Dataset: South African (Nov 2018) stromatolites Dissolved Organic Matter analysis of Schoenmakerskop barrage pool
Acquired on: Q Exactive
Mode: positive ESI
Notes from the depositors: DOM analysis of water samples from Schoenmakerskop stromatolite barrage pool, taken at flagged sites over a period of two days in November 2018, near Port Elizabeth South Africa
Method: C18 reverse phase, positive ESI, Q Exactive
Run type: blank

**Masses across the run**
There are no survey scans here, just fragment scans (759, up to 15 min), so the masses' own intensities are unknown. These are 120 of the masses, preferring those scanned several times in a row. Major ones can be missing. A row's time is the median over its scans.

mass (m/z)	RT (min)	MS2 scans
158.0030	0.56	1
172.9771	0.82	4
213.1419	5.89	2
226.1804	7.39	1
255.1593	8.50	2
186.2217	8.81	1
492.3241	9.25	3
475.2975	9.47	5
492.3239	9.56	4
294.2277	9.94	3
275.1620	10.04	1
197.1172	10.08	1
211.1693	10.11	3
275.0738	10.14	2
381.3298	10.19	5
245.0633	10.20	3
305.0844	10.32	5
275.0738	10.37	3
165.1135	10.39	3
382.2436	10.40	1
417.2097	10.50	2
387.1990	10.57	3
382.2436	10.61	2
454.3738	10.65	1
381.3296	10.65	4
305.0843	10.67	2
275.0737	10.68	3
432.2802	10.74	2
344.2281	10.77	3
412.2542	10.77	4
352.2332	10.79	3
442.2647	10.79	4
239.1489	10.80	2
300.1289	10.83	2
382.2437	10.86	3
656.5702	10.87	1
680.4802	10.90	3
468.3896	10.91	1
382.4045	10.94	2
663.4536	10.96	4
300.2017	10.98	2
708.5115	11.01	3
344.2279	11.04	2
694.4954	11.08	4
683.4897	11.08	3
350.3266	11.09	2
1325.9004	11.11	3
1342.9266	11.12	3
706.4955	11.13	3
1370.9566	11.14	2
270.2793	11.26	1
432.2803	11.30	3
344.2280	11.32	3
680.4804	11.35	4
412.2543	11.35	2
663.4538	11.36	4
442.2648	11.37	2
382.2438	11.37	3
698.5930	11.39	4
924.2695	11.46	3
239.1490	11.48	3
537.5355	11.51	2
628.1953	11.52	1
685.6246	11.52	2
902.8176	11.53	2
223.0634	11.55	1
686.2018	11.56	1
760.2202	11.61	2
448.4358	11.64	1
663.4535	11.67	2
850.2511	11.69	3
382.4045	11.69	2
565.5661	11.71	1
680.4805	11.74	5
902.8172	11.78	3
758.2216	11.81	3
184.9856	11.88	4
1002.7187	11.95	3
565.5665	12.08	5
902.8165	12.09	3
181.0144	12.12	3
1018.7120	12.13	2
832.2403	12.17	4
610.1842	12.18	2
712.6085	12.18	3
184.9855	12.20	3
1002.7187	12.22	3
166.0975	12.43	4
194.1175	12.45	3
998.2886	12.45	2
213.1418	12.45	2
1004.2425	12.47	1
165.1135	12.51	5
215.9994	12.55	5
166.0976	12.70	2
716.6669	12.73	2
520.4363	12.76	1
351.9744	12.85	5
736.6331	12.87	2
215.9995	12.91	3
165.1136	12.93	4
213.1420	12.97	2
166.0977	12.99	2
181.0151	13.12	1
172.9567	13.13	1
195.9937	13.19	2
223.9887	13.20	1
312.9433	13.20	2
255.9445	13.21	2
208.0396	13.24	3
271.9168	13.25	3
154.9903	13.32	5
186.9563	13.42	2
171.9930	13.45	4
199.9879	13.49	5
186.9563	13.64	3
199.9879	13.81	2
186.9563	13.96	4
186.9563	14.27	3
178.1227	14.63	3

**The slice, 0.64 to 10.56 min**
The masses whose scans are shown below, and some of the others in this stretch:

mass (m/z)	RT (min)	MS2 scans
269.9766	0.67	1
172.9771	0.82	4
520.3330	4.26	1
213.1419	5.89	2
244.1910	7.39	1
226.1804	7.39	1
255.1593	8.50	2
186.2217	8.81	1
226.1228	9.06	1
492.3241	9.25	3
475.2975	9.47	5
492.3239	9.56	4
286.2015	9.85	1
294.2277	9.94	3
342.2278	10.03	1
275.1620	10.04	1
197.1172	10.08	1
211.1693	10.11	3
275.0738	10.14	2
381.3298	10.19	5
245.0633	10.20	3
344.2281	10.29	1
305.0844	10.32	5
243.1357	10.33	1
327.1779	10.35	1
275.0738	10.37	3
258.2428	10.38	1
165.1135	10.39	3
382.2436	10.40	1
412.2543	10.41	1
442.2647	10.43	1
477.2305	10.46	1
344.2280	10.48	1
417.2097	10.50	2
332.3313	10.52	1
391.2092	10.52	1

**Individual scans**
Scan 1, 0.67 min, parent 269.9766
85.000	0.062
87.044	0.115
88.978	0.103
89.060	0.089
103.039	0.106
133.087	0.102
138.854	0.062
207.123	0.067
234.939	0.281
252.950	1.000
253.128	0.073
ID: Precursor loses NH3 to 252.950, H2O + NH3 to 234.939. Formula candidates: C10H9BrNO3+ 0.37.

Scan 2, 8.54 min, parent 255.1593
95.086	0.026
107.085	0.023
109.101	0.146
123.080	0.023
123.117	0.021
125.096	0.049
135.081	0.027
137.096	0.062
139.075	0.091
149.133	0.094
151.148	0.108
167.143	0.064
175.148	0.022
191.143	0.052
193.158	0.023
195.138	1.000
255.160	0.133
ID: Composition C14H23O4+; not identified further. Estimated probability 0.99.
Peak assignments: 255.160 = C14H23O4+ precursor; 195.138 = C12H19O2+; 191.143 = C13H19O+; 167.143 = C11H19O+; 151.148 = C11H19+; 149.133 = C11H17+; 139.075 = C8H11O2+; 137.096 = C9H13O+; 125.096 = C8H13O+; 109.101 = C8H13+

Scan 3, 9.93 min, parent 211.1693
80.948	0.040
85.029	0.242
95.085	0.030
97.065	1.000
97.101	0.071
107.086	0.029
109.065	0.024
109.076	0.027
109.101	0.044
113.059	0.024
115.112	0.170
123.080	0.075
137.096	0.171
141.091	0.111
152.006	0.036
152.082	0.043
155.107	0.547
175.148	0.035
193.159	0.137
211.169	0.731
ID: Composition C13H23O2+; not identified further. Estimated probability 1.00.
Peak assignments: 211.169 = C13H23O2+ precursor; 193.159 = C13H21O+; 155.107 = C9H15O2+; 141.091 = C8H13O2+; 137.096 = C9H13O+; 123.080 = C8H11O+; 115.112 = C7H15O+; 109.101 = C8H13+; 97.101 = C7H13+; 97.065 = C6H9O+; 85.029 = C4H5O2+

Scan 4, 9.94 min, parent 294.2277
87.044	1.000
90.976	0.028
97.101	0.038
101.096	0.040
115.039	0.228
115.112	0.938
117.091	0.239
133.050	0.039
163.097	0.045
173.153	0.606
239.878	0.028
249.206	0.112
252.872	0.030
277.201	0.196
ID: C14H32NO5+; most likely C14H28O5 as [M+NH4]+. No structure assigned. Estimated probability 0.97.
Ranked candidates for C14H28O5 [M+NH4]+: 0.09 2-[2-(2-butoxypropoxy)propoxy]propyl formate, CCCCOC(C)COC(C)COC(C)COC=O; 0.07 CCCCOCC(C)OCC(C)OCC(C)OC=O (in silico); 0.03 CCCCOCCCOCCCOCCCOC=O (in silico); 0.03 2-[2-(2-butan-2-yloxypropoxy)propoxy]propyl formate, CCC(C)OC(C)COC(C)COC(C)COC=O; 0.78 none of these
Peak assignments: 277.201 = C14H29O5+; 249.206 = C13H29O4+; 173.153 = C10H21O2+; 163.097 = C7H15O4+; 117.091 = C6H13O2+; 115.112 = C7H15O+; 115.039 = C5H7O3+; 87.044 = C4H7O2+

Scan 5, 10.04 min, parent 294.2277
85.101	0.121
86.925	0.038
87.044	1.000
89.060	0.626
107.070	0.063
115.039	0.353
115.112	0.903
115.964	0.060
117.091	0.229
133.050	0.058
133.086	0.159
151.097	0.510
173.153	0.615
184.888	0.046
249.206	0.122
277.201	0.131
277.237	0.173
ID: C14H32NO5+; most likely C14H28O5 as [M+NH4]+. No structure assigned. Estimated probability 0.86.
Peak assignments: 277.201 = C14H29O5+; 249.206 = C13H29O4+; 173.153 = C10H21O2+; 151.097 = C6H15O4+; 133.086 = C6H13O3+; 133.050 = C5H9O4+; 117.091 = C6H13O2+; 115.112 = C7H15O+; 115.039 = C5H7O3+; 107.070 = C4H11O3+; 89.060 = C4H9O2+; 87.044 = C4H7O2+; 85.101 = C6H13+

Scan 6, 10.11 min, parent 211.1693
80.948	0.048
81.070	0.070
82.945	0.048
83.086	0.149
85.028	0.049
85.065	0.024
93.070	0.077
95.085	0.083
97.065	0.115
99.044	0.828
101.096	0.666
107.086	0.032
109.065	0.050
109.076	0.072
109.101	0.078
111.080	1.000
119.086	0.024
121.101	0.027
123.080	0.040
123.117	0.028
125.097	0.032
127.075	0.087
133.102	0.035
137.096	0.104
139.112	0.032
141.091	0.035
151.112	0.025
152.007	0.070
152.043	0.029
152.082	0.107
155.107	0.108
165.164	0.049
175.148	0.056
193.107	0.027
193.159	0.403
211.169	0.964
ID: Composition C13H23O2+; not identified further. Estimated probability 1.00.
Peak assignments: 211.169 = C13H23O2+ precursor; 193.159 = C13H21O+; 175.148 = C13H19+; 165.164 = C12H21+; 155.107 = C9H15O2+; 137.096 = C9H13O+; 127.075 = C7H11O2+; 111.080 = C7H11O+; 109.101 = C8H13+; 109.065 = C7H9O+; 101.096 = C6H13O+; 99.044 = C5H7O2+; 97.065 = C6H9O+; 95.085 = C7H11+; 93.070 = C7H9+; 85.028 = C4H5O2+; 83.086 = C6H11+; 81.070 = C6H9+

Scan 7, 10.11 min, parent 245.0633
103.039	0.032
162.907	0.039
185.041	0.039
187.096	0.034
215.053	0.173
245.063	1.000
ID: Tentative composition C8H14NaO7+. Estimated probability 0.60.
Peak assignments: 245.063 = C8H14NaO7+ precursor; 215.053 = C7H12NaO6+; 185.041 = C6H10NaO5+; 103.039 = C4H7O3+

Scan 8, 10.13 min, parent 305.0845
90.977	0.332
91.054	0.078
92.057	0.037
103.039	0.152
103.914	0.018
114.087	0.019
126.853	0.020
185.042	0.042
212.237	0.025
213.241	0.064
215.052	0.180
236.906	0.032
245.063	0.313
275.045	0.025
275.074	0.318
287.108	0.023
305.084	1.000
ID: Tentative composition C10H18NaO9+. Estimated probability 0.62.
Peak assignments: 305.084 = C10H18NaO9+ precursor; 275.074 = C9H16NaO8+; 245.063 = C8H14NaO7+; 215.052 = C7H12NaO6+; 185.042 = C6H10NaO5+; 103.039 = C4H7O3+; 91.054 = C7H7+

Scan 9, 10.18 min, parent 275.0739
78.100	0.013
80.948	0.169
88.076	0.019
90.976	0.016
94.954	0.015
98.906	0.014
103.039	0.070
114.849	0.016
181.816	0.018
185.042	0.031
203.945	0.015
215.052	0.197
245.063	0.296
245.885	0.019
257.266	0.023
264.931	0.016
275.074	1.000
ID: Precursor loses CH2O to 245.063, C2H4O2 to 215.052.

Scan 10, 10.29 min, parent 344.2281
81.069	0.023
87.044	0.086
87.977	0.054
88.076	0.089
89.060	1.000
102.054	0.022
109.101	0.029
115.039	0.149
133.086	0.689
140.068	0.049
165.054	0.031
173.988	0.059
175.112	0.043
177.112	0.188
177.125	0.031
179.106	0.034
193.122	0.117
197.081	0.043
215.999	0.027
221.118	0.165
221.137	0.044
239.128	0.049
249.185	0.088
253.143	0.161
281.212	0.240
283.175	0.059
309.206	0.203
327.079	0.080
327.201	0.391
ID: [M+NH4]+ of C14H30O8: heptaethylene glycol, OCCOCCOCCOCCOCCOCCOCCO, or an isomer much like it. Estimated probability 0.91. Likely class: Organooxygen compounds.
Ranked candidates for C14H30O8 [M+NH4]+: 0.45 heptaethylene glycol, OCCOCCOCCOCCOCCOCCOCCO; 0.55 none of these
Peak assignments: 327.201 = C14H31O8+; 283.175 = C12H27O7+; 177.112 = C8H17O4+; 175.112 = C12H15O+; 133.086 = C6H13O3+; 115.039 = C5H7O3+; 89.060 = C4H9O2+; 87.044 = C4H7O2+

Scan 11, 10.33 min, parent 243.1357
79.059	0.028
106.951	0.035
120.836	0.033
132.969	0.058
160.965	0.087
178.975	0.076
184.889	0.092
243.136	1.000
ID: Composition C14H20NaO2+; not identified further. This ion alone may not settle the call.

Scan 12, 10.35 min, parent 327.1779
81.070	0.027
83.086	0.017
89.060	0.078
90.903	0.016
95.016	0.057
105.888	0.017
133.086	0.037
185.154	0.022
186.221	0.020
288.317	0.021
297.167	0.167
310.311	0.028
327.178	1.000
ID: Tentative composition C15H28NaO6+. Estimated probability 0.71.
Peak assignments: 327.178 = C15H28NaO6+ precursor; 297.167 = C14H26NaO5+; 185.154 = C11H21O2+; 133.086 = C6H13O3+; 89.060 = C4H9O2+; 83.086 = C6H11+; 81.070 = C6H9+

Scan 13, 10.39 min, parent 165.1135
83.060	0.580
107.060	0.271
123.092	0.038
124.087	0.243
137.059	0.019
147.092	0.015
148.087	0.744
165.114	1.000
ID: Composition C8H13N4+; not identified further. Estimated probability 1.00.
Peak assignments: 165.114 = C8H13N4+ precursor; 148.087 = C8H10N3+; 124.087 = C6H10N3+; 123.092 = C7H11N2+; 107.060 = C6H7N2+; 83.060 = C4H7N2+

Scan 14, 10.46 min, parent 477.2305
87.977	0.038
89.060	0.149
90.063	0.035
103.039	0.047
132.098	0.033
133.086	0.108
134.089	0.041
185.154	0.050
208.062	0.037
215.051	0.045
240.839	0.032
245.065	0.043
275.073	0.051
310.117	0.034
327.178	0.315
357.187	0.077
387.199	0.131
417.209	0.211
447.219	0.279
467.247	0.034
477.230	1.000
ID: Tentative composition C20H38NaO11+. Estimated probability 0.66.
Peak assignments: 477.230 = C20H38NaO11+ precursor; 447.219 = C19H36NaO10+; 417.209 = C18H34NaO9+; 387.199 = C17H32NaO8+; 327.178 = C15H28NaO6+; 275.073 = C9H16NaO8+; 245.065 = C10H13O7+; 185.154 = C11H21O2+; 133.086 = C6H13O3+; 103.039 = C4H7O3+; 89.060 = C4H9O2+

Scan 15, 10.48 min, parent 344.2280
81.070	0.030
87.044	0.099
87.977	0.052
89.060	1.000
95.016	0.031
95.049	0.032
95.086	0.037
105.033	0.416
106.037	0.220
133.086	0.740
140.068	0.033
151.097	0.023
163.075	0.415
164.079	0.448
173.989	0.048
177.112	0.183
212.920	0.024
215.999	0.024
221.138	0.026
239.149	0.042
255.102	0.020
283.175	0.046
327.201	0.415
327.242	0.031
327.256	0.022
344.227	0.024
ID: Likely heptaethylene glycol, OCCOCCOCCOCCOCCOCCOCCO (C14H30O8, [M+NH4]+). Estimated probability 0.87. Likely class: Organooxygen compounds.
Ranked candidates for C14H30O8 [M+NH4]+: 0.87 heptaethylene glycol, OCCOCCOCCOCCOCCOCCOCCO; 0.13 none of these
Peak assignments: 344.227 = C14H34NO8+ precursor; 327.201 = C14H31O8+; 283.175 = C12H27O7+ from *OCCOCCOCCOCCOCCOCCO; 239.149 = C10H23O6+ from *OCCOCCOCCOCCOCCO; 177.112 = C8H17O4+ from *CCOCCOCCOCCO; 163.075 = C10H11O2+; 133.086 = C6H13O3+ from *CCOCCOCCO; 105.033 = C7H5O+; 89.060 = C4H9O2+ from *CCOCCO; 87.044 = C4H7O2+

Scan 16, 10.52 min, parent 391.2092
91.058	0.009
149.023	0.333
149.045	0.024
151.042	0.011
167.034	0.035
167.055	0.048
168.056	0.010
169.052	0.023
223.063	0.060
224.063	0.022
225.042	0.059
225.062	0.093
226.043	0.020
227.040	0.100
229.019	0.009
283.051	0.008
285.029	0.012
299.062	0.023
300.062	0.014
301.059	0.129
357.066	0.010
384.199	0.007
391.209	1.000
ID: Tentative composition C20H32NaO6+.

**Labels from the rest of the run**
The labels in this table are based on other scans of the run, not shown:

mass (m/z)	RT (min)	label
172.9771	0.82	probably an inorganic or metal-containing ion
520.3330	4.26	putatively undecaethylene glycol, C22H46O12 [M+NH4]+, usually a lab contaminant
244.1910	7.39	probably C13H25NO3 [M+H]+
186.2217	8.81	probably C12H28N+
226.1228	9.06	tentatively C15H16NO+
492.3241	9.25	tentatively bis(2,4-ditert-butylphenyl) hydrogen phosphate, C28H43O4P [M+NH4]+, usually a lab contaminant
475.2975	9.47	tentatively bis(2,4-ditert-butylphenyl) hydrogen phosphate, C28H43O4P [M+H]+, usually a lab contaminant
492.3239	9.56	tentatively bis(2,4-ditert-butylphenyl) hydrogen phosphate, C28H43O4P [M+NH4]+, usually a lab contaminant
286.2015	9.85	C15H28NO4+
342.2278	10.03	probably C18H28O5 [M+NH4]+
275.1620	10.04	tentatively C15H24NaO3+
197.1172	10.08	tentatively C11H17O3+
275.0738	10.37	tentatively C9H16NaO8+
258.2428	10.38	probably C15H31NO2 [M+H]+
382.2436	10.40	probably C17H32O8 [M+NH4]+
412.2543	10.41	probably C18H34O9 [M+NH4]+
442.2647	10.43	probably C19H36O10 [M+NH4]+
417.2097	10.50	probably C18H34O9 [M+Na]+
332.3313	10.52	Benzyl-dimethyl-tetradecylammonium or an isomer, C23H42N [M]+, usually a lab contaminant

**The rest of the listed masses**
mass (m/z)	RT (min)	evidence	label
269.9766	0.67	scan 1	no label
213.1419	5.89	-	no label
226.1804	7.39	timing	probably [M+H-H2O]+ of the molecule that gives 244.1910 (C13H25NO3)
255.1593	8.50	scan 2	C14H23O4+
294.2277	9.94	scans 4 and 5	probably C14H28O5 [M+NH4]+
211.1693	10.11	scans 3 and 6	C13H23O2+
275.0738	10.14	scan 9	no label
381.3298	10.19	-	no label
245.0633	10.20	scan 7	tentatively C8H14NaO7+
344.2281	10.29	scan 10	heptaethylene glycol or an isomer, C14H30O8 [M+NH4]+, usually a lab contaminant
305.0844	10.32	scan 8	tentatively C10H18NaO9+
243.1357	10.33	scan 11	probably C14H20NaO2+
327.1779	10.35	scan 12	tentatively C15H28NaO6+
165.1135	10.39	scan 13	C8H13N4+
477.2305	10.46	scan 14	tentatively C20H38NaO11+
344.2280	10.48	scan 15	likely heptaethylene glycol, C14H30O8 [M+NH4]+, usually a lab contaminant
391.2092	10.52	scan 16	tentatively C20H32NaO6+

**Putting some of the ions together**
- At 7.39 min, 2 masses probably come from one molecule, C13H25NO3: 244.1910 [M+H]+ and 226.1804 [M+H-H2O]+.